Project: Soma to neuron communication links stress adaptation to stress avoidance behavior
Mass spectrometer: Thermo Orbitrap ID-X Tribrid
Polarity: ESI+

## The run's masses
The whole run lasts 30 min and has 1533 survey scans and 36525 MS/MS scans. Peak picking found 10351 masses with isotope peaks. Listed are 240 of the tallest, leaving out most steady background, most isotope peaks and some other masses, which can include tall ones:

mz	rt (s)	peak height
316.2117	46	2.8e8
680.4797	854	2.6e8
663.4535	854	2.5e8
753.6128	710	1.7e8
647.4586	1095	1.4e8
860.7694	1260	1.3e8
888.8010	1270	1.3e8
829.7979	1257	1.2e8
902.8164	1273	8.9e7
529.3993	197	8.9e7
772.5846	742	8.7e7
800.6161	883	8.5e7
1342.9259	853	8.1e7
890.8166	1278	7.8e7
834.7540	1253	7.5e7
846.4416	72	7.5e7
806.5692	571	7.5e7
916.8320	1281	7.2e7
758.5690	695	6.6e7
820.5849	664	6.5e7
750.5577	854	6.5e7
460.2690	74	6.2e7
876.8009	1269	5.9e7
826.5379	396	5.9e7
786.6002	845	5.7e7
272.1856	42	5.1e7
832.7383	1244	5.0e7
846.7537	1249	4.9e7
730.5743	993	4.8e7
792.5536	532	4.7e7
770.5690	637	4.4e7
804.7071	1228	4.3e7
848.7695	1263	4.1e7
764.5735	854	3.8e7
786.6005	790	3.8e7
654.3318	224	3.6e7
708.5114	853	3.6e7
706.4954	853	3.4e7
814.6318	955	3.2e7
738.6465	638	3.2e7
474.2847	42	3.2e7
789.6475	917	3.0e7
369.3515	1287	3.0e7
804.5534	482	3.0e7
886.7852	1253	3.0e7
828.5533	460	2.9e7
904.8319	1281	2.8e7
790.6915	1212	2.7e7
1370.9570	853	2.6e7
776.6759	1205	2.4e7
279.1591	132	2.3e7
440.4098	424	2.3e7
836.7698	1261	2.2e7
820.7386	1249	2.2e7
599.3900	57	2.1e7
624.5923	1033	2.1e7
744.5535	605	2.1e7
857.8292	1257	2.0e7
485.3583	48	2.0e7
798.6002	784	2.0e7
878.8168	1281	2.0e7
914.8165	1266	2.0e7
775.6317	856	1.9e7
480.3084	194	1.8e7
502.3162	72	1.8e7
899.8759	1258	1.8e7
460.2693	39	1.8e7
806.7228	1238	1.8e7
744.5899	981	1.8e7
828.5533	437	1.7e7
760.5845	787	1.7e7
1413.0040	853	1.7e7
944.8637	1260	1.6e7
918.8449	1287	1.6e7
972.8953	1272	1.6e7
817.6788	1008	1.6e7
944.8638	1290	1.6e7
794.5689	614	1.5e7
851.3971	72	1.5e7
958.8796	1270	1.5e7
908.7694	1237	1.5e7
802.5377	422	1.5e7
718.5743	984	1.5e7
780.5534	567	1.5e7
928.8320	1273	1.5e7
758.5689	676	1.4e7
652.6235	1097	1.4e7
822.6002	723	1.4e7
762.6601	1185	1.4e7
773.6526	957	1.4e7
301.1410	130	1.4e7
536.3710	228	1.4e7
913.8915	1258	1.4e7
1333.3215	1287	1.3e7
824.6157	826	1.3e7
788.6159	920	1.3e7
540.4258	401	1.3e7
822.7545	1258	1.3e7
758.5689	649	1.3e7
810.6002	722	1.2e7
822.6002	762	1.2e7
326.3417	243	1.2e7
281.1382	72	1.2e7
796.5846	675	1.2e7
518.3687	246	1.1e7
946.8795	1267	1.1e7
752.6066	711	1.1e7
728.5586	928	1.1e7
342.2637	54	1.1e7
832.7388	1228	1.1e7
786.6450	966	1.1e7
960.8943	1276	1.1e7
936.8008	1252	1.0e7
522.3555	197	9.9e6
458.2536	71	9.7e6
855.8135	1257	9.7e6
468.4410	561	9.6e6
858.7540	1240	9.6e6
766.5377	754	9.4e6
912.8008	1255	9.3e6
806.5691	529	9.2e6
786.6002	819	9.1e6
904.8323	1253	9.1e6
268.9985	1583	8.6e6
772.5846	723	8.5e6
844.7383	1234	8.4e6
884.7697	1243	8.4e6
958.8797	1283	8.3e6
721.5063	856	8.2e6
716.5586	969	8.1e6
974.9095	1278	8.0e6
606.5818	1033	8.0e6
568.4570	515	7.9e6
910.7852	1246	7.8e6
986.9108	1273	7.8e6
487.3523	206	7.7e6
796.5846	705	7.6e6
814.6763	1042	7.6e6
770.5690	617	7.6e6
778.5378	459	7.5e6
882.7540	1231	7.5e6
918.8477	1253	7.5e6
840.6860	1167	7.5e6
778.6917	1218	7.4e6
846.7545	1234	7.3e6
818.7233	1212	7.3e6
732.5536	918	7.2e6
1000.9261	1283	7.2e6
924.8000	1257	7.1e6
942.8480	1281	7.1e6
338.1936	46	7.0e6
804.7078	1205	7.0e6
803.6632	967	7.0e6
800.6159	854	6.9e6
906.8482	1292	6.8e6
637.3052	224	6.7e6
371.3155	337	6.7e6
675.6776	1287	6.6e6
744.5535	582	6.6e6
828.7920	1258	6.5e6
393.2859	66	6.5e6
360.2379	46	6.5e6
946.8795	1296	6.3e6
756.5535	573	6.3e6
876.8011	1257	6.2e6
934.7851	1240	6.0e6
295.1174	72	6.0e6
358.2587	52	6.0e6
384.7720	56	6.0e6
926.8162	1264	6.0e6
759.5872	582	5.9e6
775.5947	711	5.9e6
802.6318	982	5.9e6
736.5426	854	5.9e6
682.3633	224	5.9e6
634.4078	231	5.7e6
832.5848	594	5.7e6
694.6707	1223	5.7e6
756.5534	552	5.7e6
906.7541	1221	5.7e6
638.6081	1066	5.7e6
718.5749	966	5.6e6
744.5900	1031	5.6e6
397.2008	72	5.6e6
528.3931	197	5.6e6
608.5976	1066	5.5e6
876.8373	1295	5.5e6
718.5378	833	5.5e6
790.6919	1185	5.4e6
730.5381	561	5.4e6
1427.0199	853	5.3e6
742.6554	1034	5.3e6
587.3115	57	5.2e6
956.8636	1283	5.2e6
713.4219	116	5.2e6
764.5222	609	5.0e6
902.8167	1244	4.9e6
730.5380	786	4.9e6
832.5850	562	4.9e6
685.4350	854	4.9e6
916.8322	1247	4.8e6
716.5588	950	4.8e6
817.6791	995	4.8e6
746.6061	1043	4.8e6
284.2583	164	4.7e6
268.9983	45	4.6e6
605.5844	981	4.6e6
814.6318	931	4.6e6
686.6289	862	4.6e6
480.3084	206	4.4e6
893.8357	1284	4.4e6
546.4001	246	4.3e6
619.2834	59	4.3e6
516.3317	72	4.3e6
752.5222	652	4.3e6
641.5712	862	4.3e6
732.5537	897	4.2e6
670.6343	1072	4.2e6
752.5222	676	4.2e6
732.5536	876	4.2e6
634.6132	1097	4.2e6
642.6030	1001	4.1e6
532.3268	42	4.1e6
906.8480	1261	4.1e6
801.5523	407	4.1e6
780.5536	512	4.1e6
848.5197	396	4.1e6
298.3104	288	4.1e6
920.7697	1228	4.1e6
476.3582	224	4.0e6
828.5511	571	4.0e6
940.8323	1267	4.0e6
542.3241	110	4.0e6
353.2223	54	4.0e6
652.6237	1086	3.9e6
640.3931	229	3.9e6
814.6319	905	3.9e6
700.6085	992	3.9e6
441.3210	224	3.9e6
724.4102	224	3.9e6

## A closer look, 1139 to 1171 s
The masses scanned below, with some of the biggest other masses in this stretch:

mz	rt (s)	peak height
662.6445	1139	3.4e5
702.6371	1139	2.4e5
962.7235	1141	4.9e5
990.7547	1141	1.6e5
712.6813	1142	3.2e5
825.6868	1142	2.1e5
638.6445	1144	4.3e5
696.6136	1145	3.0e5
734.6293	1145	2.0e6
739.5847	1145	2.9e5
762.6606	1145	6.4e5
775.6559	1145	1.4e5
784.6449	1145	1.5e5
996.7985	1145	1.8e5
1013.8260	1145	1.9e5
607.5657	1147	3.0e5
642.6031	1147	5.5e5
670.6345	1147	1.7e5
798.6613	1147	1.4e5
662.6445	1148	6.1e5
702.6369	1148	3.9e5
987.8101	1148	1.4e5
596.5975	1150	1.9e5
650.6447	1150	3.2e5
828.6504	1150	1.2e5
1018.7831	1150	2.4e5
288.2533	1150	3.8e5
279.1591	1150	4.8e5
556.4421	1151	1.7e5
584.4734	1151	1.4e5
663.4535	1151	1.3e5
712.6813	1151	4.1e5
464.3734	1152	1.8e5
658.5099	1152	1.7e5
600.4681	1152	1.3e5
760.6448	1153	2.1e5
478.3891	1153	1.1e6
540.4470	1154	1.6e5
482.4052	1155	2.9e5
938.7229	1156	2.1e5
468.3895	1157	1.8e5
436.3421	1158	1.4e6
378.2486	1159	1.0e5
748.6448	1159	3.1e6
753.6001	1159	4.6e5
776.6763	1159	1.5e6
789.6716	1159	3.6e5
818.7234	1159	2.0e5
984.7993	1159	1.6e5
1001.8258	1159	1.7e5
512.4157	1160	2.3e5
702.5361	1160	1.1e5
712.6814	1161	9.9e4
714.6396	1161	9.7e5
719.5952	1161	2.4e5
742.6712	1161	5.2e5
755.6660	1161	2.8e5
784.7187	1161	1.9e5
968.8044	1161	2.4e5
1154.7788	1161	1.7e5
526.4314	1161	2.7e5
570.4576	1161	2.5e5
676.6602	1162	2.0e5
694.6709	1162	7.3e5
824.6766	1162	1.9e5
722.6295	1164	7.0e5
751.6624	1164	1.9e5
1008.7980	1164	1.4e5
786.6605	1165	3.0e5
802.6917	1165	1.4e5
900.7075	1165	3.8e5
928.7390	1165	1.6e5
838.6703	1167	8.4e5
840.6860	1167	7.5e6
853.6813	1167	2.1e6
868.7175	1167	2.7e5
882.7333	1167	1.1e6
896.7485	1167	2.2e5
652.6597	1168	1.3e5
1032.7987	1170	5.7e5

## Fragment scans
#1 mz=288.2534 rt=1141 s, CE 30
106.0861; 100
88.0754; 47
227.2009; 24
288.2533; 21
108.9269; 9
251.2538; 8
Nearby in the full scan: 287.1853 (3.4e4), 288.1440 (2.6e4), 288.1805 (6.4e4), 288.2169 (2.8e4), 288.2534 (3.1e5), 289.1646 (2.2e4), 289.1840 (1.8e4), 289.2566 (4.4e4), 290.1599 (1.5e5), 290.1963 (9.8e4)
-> Lauryl diethanolamide, CCCCCCCCCCCC(=O)N(CCO)CCO or a close isomer (C16H33NO3, [M+H]+). (p = 0.99).
Structure candidates for C16H33NO3 [M+H]+, most likely first:
Lauryl diethanolamide, CCCCCCCCCCCC(=O)N(CCO)CCO, p=16%
none of these, p=84%
Peak assignments:
88.0754 C4H10NO+
106.0861 C4H12NO2+
227.2009 C14H27O2+
288.2533 precursor

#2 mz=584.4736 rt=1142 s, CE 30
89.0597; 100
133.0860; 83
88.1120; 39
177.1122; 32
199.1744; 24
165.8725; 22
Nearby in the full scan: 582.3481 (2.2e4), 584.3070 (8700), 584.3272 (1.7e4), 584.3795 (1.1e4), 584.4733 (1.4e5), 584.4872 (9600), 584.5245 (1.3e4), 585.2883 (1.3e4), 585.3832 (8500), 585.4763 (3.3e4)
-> Ion formula C30H66NO9+; adduct and structure open. (p = 0.97).
Peak assignments:
89.0597 C4H9O2+
133.0860 C6H13O3+
177.1122 C8H17O4+

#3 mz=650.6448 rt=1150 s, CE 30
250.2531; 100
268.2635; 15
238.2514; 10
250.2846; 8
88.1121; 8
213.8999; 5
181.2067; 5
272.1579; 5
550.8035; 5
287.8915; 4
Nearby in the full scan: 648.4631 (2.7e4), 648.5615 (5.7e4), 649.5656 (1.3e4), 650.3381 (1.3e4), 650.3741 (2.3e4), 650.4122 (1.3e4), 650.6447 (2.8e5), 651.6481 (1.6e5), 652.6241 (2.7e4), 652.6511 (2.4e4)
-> C42H84NO3+; most likely C42H83NO3 as [M+H]+. No structure assigned. (p = 0.97). Likely class: Sphingolipids.
Peak assignments:
88.1121 C5H14N+
250.2531 C17H32N+
268.2635 C17H34NO+

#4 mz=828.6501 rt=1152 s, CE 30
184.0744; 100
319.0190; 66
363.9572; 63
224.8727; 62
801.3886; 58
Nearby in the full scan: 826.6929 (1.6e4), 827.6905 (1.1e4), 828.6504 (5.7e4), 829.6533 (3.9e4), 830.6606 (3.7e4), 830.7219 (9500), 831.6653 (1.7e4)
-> The ion is best explained as C47H91NO8P+.

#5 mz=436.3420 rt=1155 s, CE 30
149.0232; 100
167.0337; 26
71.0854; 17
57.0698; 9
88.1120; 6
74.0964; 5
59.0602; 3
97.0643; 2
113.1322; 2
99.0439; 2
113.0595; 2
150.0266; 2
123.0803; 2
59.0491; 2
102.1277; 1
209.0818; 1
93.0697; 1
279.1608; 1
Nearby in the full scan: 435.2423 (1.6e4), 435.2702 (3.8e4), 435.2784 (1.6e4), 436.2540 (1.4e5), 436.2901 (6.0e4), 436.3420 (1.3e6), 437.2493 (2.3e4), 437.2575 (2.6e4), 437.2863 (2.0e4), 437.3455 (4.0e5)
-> C26H46NO4+; most likely C26H42O4 as [M+NH4]+. No structure assigned. (p = 0.97).
Peak assignments:
57.0698 C4H9+
71.0854 C5H11+
149.0232 C8H5O3+
167.0337 C8H7O4+

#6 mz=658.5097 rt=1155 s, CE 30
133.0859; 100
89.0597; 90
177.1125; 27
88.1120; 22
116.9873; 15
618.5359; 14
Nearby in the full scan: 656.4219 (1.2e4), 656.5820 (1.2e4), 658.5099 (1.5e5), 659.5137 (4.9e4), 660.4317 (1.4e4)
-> Ion formula C33H72NO11+; adduct and structure open. (p = 0.97). Likely class: Organooxygen compounds.
Peak assignments:
89.0597 C4H9O2+
133.0859 C6H13O3+
177.1125 C8H17O4+

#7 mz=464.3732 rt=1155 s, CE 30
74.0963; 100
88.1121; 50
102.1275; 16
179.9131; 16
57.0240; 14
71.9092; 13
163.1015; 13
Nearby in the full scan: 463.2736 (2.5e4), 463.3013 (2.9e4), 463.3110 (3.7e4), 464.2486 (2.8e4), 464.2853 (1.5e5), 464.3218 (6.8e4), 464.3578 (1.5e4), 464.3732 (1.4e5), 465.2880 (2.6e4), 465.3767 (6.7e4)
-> Ion formula C28H50NO4+; adduct and structure open. (p = 0.98).
Peak assignments:
74.0963 C4H12N+
88.1121 C5H14N+
102.1275 C6H16N+

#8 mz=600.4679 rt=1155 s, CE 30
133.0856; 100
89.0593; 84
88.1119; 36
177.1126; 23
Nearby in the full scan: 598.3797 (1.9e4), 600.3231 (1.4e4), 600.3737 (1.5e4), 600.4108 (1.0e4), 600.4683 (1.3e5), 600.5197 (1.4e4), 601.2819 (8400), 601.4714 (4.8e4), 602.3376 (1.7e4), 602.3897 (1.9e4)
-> Ion formula C30H66NO10+; adduct and structure open. (p = 0.90).
Peak assignments:
89.0593 C4H9O2+
133.0856 C6H13O3+
177.1126 C8H17O4+

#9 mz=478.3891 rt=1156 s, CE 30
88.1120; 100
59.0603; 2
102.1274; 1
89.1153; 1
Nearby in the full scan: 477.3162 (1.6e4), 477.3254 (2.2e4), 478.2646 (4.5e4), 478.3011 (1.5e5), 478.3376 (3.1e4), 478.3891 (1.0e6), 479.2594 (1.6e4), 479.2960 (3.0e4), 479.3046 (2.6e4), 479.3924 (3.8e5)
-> Ion formula C29H52NO4+; adduct and structure open. (p = 0.97).
Peak assignments:
88.1120 C5H14N+

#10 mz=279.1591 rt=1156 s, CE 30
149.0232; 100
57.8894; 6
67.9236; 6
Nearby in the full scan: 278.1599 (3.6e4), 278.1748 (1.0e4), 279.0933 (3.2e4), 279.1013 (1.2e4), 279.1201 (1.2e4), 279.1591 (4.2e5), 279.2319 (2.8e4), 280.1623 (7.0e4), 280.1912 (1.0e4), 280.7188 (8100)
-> Ion formula C16H23O4+; adduct and structure open. (p = 1.00). Likely class: Benzene and substituted derivatives.
Structure candidates for C16H22O4 [M+H]+, most likely first:
Dibutyl phthalate, CCCCOC(=O)c1ccccc1C(=O)OCCCC, p=26%
Diisobutyl phthalate, CC(C)COC(=O)c1ccccc1C(=O)OCC(C)C, p=6%
Octyl hydrogen phthalate, CCCCCCCCOC(=O)c1ccccc1C(=O)O, p=5%
none of these, p=63%
Peak assignments:
149.0232 C8H5O3+

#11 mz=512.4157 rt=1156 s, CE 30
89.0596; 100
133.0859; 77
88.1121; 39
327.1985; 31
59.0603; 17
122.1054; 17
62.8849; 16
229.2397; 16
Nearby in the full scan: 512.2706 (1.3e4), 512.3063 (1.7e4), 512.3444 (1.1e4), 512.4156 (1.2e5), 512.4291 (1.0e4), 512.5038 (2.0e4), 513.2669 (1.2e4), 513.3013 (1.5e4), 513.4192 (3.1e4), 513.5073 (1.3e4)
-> Ion formula C26H58NO8+; adduct and structure open. (p = 0.96).
Peak assignments:
89.0596 C4H9O2+
133.0859 C6H13O3+

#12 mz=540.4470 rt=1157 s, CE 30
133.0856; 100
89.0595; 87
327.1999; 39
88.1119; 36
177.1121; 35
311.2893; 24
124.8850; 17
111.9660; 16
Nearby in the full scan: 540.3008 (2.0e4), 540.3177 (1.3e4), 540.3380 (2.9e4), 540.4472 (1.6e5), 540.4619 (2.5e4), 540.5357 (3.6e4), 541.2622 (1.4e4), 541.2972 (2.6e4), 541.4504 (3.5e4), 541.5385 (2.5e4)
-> Ion formula C28H62NO8+; adduct and structure open. (p = 0.98).
Peak assignments:
327.1999 C14H31O8+

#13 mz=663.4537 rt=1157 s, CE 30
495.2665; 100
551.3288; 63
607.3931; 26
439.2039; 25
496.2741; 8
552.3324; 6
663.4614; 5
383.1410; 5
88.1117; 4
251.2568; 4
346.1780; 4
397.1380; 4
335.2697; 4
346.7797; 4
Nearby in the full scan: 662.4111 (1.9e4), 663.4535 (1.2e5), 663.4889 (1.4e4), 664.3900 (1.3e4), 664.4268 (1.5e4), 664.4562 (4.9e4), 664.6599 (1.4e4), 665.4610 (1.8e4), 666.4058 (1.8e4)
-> [M+H]+ of Tris(2,4-di-tert-butylphenyl)phosphate (C42H63O4P); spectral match. CC(C)(C)c1ccc(OP(=O)(Oc2ccc(C(C)(C)C)cc2C(C)(C)C)Oc2ccc(C(C)(C)C)cc2C(C)(C)C)c(C(C)(C)C)c1.
Peak assignments:
383.1410 C22H24O4P+
439.2039 C26H32O4P+
495.2665 C30H40O4P+
551.3288 C34H48O4P+

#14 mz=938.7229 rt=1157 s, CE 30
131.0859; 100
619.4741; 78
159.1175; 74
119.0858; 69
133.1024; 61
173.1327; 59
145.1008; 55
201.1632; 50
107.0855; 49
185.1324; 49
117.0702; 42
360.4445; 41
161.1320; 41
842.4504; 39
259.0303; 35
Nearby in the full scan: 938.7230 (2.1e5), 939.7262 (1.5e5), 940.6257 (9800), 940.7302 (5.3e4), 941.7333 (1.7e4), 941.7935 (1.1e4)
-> Ion formula C61H96NO6+; adduct and structure open. (p = 1.00).
Peak assignments:
107.0855 C8H11+
117.0702 C9H9+
119.0858 C9H11+
131.0859 C10H11+
145.1008 C11H13+
159.1175 C12H15+
161.1320 C12H17+
173.1327 C13H17+
185.1324 C14H17+
201.1632 C15H21+
619.4741 C44H61NO+•

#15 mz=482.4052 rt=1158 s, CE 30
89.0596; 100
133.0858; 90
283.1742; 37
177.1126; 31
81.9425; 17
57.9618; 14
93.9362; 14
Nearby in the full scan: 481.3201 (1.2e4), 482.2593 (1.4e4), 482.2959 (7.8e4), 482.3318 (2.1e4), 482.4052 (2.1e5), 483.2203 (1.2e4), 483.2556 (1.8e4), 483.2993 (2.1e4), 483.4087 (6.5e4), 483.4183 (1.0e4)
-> C25H56NO7+; most likely C25H52O7 as [M+NH4]+. No structure assigned. (p = 0.92). Likely class: Organooxygen compounds.
Structure candidates for C25H52O7 [M+NH4]+, most likely first:
CCCCCCCCCCCCCOCCOCCOCCOCCOCCOCCO, p=28%
CCCCCCCCCCCC(C)OCCOCCOCCOCCOCCOCCO (in silico), p=6%
none of these, p=66%
Peak assignments:
283.1742 C12H27O7+

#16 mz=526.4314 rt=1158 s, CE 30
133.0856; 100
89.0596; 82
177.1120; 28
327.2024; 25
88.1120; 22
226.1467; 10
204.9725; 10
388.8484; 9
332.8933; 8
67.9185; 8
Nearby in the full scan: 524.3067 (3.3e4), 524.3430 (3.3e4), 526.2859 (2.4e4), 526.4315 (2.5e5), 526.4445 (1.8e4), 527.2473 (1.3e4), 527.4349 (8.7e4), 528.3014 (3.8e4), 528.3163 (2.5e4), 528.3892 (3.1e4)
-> Ion formula C27H60NO8+; adduct and structure open. (p = 0.99) Likely class: Organooxygen compounds.

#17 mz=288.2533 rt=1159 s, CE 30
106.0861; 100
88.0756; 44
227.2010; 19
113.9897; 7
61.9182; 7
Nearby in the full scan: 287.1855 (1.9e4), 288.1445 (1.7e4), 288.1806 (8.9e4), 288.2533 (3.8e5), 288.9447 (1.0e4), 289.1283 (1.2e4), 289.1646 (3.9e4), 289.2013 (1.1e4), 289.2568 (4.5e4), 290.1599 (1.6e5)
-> Lauryl diethanolamide, CCCCCCCCCCCC(=O)N(CCO)CCO or a close isomer (C16H33NO3, [M+H]+). (p = 0.99).
Structure candidates for C16H33NO3 [M+H]+, most likely first:
Lauryl diethanolamide, CCCCCCCCCCCC(=O)N(CCO)CCO, p=16%
none of these, p=84%
Peak assignments:
88.0756 C4H10NO+
106.0861 C4H12NO2+
227.2010 C14H27O2+

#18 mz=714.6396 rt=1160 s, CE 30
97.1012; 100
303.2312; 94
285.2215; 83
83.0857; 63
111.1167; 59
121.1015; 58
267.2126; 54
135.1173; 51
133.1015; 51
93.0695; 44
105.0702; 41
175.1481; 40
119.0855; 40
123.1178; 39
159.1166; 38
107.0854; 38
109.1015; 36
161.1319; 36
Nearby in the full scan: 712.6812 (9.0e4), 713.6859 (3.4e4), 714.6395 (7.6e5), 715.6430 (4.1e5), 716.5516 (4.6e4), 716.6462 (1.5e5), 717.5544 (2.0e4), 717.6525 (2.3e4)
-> Ion formula probably C46H84NO4+. (p = 0.75).
Peak assignments:
83.0857 C6H11+
93.0695 C7H9+
97.1012 C7H13+
105.0702 C8H9+
107.0854 C8H11+
109.1015 C8H13+
111.1167 C8H15+
119.0855 C9H11+
121.1015 C9H13+
133.1015 C10H13+
135.1173 C10H15+
159.1166 C12H15+
161.1319 C12H17+
175.1481 C13H19+
285.2215 C20H29O+
303.2312 C20H31O2+

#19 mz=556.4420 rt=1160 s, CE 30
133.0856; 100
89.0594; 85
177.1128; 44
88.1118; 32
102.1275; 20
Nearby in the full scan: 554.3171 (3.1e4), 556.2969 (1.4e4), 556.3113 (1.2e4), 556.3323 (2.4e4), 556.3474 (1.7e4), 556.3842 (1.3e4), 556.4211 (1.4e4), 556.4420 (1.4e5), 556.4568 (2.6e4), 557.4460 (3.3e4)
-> Ion formula C28H62NO9+; adduct and structure open. (p = 1.00).
Peak assignments:
89.0594 C4H9O2+
133.0856 C6H13O3+
177.1128 C8H17O4+

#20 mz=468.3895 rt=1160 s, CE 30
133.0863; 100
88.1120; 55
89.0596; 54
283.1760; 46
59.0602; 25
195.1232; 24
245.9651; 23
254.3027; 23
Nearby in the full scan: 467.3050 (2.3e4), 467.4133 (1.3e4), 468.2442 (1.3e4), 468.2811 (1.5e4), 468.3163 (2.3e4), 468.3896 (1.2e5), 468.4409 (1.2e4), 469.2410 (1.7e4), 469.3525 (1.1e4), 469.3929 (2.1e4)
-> Ion formula C24H54NO7+; adduct and structure open. (p = 0.98).
Peak assignments:
195.1232 C8H19O5+

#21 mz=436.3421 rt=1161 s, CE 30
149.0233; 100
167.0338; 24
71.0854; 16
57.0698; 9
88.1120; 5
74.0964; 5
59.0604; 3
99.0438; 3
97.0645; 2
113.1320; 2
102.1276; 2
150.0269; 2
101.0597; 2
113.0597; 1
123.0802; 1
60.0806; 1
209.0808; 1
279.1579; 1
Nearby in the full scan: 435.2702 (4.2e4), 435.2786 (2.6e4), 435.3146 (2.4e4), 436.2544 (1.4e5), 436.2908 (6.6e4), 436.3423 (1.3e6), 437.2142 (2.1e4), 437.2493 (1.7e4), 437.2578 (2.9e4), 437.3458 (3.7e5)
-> C26H46NO4+; most likely C26H42O4 as [M+NH4]+. No structure assigned. (p = 0.97).
Peak assignments:
57.0698 C4H9+
71.0854 C5H11+
149.0233 C8H5O3+
167.0338 C8H7O4+

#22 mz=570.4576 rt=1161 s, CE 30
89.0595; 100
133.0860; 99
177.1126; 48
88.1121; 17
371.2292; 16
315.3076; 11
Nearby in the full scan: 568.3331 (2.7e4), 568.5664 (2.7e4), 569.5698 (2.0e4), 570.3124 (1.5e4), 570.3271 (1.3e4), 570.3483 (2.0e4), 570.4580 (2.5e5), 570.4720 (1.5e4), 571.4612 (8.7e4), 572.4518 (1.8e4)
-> C29H64NO9+; most likely C29H60O9 as [M+NH4]+. No structure assigned. (p = 0.94). Likely class: Organooxygen compounds.
Structure candidates for C29H60O9 [M+NH4]+, most likely first:
CCCCCCCCCCCC(C)OCCOCCOCCOCCOCCOCCOCCOCCO, p=26%
CCCCCCCCCCCCCOCCOCCOCCOCCOCCOCCOCCOCCO, p=14%
CCCCCCCCCCC(CC)OCCOCCOCCOCCOCCOCCOCCOCCO (in silico), p=4%
CCCCCCC(CCCCCC)OCCOCCOCCOCCOCCOCCOCCOCCO (in silico), p=3%
none of these, p=53%
Peak assignments:
89.0595 C4H9O2+
133.0860 C6H13O3+
177.1126 C8H17O4+

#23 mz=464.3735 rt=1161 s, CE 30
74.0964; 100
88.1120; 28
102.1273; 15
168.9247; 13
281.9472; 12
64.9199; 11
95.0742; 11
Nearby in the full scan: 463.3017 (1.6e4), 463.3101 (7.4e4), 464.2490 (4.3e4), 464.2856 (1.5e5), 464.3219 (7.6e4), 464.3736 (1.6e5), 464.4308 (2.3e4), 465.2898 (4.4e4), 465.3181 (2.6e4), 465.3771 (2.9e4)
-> Ion formula C28H50NO4+; adduct and structure open. (p = 0.98).
Peak assignments:
74.0964 C4H12N+
88.1120 C5H14N+
102.1273 C6H16N+

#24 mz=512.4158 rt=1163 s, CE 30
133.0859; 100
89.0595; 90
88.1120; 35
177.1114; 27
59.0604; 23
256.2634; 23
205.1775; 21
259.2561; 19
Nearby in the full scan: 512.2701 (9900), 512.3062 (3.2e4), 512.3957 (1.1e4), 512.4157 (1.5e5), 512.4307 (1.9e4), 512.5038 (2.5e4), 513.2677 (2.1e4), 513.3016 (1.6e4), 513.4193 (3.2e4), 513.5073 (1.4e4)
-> Ion formula C26H58NO8+; adduct and structure open. (p = 0.96).
Peak assignments:
89.0595 C4H9O2+
133.0859 C6H13O3+
177.1114 C8H17O4+
256.2634 C16H34NO+

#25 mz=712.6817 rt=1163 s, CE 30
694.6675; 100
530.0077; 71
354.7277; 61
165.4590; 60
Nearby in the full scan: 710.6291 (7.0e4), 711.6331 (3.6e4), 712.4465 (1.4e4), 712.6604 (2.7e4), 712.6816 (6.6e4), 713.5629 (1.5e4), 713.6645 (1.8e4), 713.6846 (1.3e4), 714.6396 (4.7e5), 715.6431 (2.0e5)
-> Ion formula C44H90NO5+; adduct and structure open. This scan alone may not settle the call. Much of the strong signal is not assigned to this ion.

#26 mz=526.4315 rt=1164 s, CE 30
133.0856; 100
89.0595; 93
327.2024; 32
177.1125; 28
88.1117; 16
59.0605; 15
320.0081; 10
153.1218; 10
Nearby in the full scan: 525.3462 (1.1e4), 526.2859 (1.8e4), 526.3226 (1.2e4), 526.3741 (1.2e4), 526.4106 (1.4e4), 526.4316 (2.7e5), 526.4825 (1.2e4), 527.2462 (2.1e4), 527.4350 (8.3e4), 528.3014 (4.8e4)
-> C27H60NO8+; most likely C27H56O8 as [M+NH4]+. No structure assigned. (p = 0.96). Likely class: Organooxygen compounds.
Structure candidates for C27H56O8 [M+NH4]+, most likely first:
CCCCCCCCCCCCCOCCOCCOCCOCCOCCOCCOCCO, p=19%
CCCCCCCCCCCC(C)OCCOCCOCCOCCOCCOCCOCCO (in silico), p=10%
none of these, p=71%

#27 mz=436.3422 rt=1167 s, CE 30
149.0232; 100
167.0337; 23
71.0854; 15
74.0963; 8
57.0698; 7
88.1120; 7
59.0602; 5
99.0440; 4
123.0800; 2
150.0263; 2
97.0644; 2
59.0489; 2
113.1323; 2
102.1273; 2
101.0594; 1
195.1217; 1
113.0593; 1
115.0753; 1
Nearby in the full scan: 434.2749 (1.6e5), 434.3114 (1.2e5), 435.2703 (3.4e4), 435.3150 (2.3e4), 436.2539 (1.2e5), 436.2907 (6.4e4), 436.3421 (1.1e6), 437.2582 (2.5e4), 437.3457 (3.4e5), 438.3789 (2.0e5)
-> C26H46NO4+; most likely C26H42O4 as [M+NH4]+. No structure assigned. (p = 0.97). Likely class: Benzene and substituted derivatives.
Peak assignments:
57.0698 C4H9+
71.0854 C5H11+
149.0232 C8H5O3+
167.0337 C8H7O4+

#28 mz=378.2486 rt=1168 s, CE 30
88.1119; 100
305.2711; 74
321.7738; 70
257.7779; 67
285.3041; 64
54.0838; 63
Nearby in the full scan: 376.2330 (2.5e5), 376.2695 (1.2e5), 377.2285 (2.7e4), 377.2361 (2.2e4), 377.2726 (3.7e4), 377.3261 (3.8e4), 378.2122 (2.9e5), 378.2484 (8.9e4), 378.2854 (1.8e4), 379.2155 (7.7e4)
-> Ion formula probably C18H36NO7+. This scan alone may not settle the call. Much of the strong signal is not assigned to this ion. The spectrum may be mixed.

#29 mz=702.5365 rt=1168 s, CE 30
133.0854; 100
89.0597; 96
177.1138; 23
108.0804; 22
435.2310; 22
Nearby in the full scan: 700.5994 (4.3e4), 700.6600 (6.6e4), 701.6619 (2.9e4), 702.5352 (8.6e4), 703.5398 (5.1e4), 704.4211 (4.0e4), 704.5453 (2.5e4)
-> Ion formula probably C35H76NO12+. (p = 0.72).
Peak assignments:
89.0597 C4H9O2+
133.0854 C6H13O3+
177.1138 C11H15NO+•

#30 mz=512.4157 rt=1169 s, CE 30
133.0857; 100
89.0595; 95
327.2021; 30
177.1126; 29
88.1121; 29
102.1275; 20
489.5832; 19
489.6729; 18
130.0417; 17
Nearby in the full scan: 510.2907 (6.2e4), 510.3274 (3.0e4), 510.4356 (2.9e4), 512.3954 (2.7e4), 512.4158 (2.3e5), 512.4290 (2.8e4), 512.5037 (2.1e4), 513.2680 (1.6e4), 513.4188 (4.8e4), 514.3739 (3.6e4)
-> Ion formula C26H58NO8+; adduct and structure open. (p = 0.99).
Peak assignments:
89.0595 C4H9O2+
130.0417 C9H6O+•
133.0857 C6H13O3+
177.1126 C8H17O4+

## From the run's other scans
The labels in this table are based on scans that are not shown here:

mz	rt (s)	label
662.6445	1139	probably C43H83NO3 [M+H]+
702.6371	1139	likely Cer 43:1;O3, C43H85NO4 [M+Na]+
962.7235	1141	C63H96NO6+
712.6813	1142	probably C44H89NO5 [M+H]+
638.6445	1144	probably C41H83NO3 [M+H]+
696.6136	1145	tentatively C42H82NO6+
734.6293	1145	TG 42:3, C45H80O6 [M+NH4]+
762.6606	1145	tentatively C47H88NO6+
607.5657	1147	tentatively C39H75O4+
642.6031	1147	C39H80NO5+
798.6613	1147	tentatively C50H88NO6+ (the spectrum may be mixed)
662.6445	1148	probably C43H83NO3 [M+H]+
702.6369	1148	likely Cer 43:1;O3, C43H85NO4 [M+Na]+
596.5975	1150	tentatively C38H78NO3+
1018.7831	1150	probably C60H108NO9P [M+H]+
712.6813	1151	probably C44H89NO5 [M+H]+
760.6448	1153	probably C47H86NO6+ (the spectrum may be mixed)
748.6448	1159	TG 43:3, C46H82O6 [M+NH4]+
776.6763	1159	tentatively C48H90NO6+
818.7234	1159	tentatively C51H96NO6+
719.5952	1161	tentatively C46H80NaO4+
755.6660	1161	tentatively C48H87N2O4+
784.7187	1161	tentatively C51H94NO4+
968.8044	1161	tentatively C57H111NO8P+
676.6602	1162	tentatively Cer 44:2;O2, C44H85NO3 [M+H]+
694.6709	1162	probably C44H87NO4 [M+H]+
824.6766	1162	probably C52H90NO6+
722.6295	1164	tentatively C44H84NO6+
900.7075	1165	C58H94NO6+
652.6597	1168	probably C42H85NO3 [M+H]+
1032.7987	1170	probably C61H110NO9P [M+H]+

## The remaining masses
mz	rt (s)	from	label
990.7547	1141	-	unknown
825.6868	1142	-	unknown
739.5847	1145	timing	probably [M+Na]+ of the molecule that gives 734.6293 (TG 42:3)
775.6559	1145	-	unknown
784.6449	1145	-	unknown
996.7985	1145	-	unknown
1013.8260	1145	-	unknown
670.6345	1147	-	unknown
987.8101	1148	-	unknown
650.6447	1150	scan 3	probably C42H83NO3 [M+H]+
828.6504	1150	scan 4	C47H91NO8P+
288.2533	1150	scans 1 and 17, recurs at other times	Lauryl diethanolamide or an isomer, C16H33NO3 [M+H]+, usually a lab contaminant (perhaps background, or a peak's tail)
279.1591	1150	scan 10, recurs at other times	C16H23O4+ (perhaps background, or a peak's tail)
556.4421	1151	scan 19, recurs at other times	C28H62NO9+ (perhaps background, or a peak's tail)
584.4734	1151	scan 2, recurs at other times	C30H66NO9+ (perhaps background, or a peak's tail)
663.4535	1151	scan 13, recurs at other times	putatively Tris(2,4-di-tert-butylphenyl)phosphate, C42H63O4P [M+H]+, usually a lab contaminant (perhaps background, or a peak's tail)
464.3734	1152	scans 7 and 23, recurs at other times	C28H50NO4+ (perhaps background, or a peak's tail)
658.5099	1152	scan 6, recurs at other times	C33H72NO11+ (perhaps background, or a peak's tail)
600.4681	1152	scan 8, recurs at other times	C30H66NO10+ (perhaps background, or a peak's tail)
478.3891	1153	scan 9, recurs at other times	C29H52NO4+ (perhaps background, or a peak's tail)
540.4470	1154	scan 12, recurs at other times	C28H62NO8+ (perhaps background, or a peak's tail)
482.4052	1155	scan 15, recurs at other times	probably C25H52O7 [M+NH4]+ (perhaps background, or a peak's tail)
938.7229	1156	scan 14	C61H96NO6+
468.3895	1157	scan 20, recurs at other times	C24H54NO7+ (perhaps background, or a peak's tail)
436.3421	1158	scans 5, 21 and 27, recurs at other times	probably C26H42O4 [M+NH4]+ (perhaps background, or a peak's tail)
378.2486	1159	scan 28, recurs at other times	tentatively C18H36NO7+ (the spectrum may be mixed) (perhaps background, or a peak's tail)
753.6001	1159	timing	probably [M+Na]+ of the molecule that gives 748.6448 (TG 43:3)
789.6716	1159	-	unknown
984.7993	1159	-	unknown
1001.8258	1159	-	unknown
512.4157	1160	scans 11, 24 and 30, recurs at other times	C26H58NO8+ (perhaps background, or a peak's tail)
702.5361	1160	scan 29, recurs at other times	tentatively C35H76NO12+ (perhaps background, or a peak's tail)
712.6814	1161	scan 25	probably C44H90NO5+ (the spectrum may be mixed)
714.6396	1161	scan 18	tentatively C46H84NO4+
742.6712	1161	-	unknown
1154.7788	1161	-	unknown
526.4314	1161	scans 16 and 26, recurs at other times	probably C27H56O8 [M+NH4]+ (perhaps background, or a peak's tail)
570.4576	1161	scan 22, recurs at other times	probably C29H60O9 [M+NH4]+ (perhaps background, or a peak's tail)
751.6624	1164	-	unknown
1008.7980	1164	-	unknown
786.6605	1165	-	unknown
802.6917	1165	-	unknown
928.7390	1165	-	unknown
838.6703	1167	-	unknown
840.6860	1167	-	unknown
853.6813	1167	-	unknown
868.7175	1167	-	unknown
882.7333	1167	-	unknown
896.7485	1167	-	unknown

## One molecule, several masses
- At 1145 s, 2 masses probably come from one molecule, TG 42:3 (C45H80O6): 734.6293 [M+NH4]+ and 739.5847 [M+Na]+.
- At 1159 s, 2 masses probably come from one molecule, TG 43:3 (C46H82O6): 748.6448 [M+NH4]+ and 753.6001 [M+Na]+.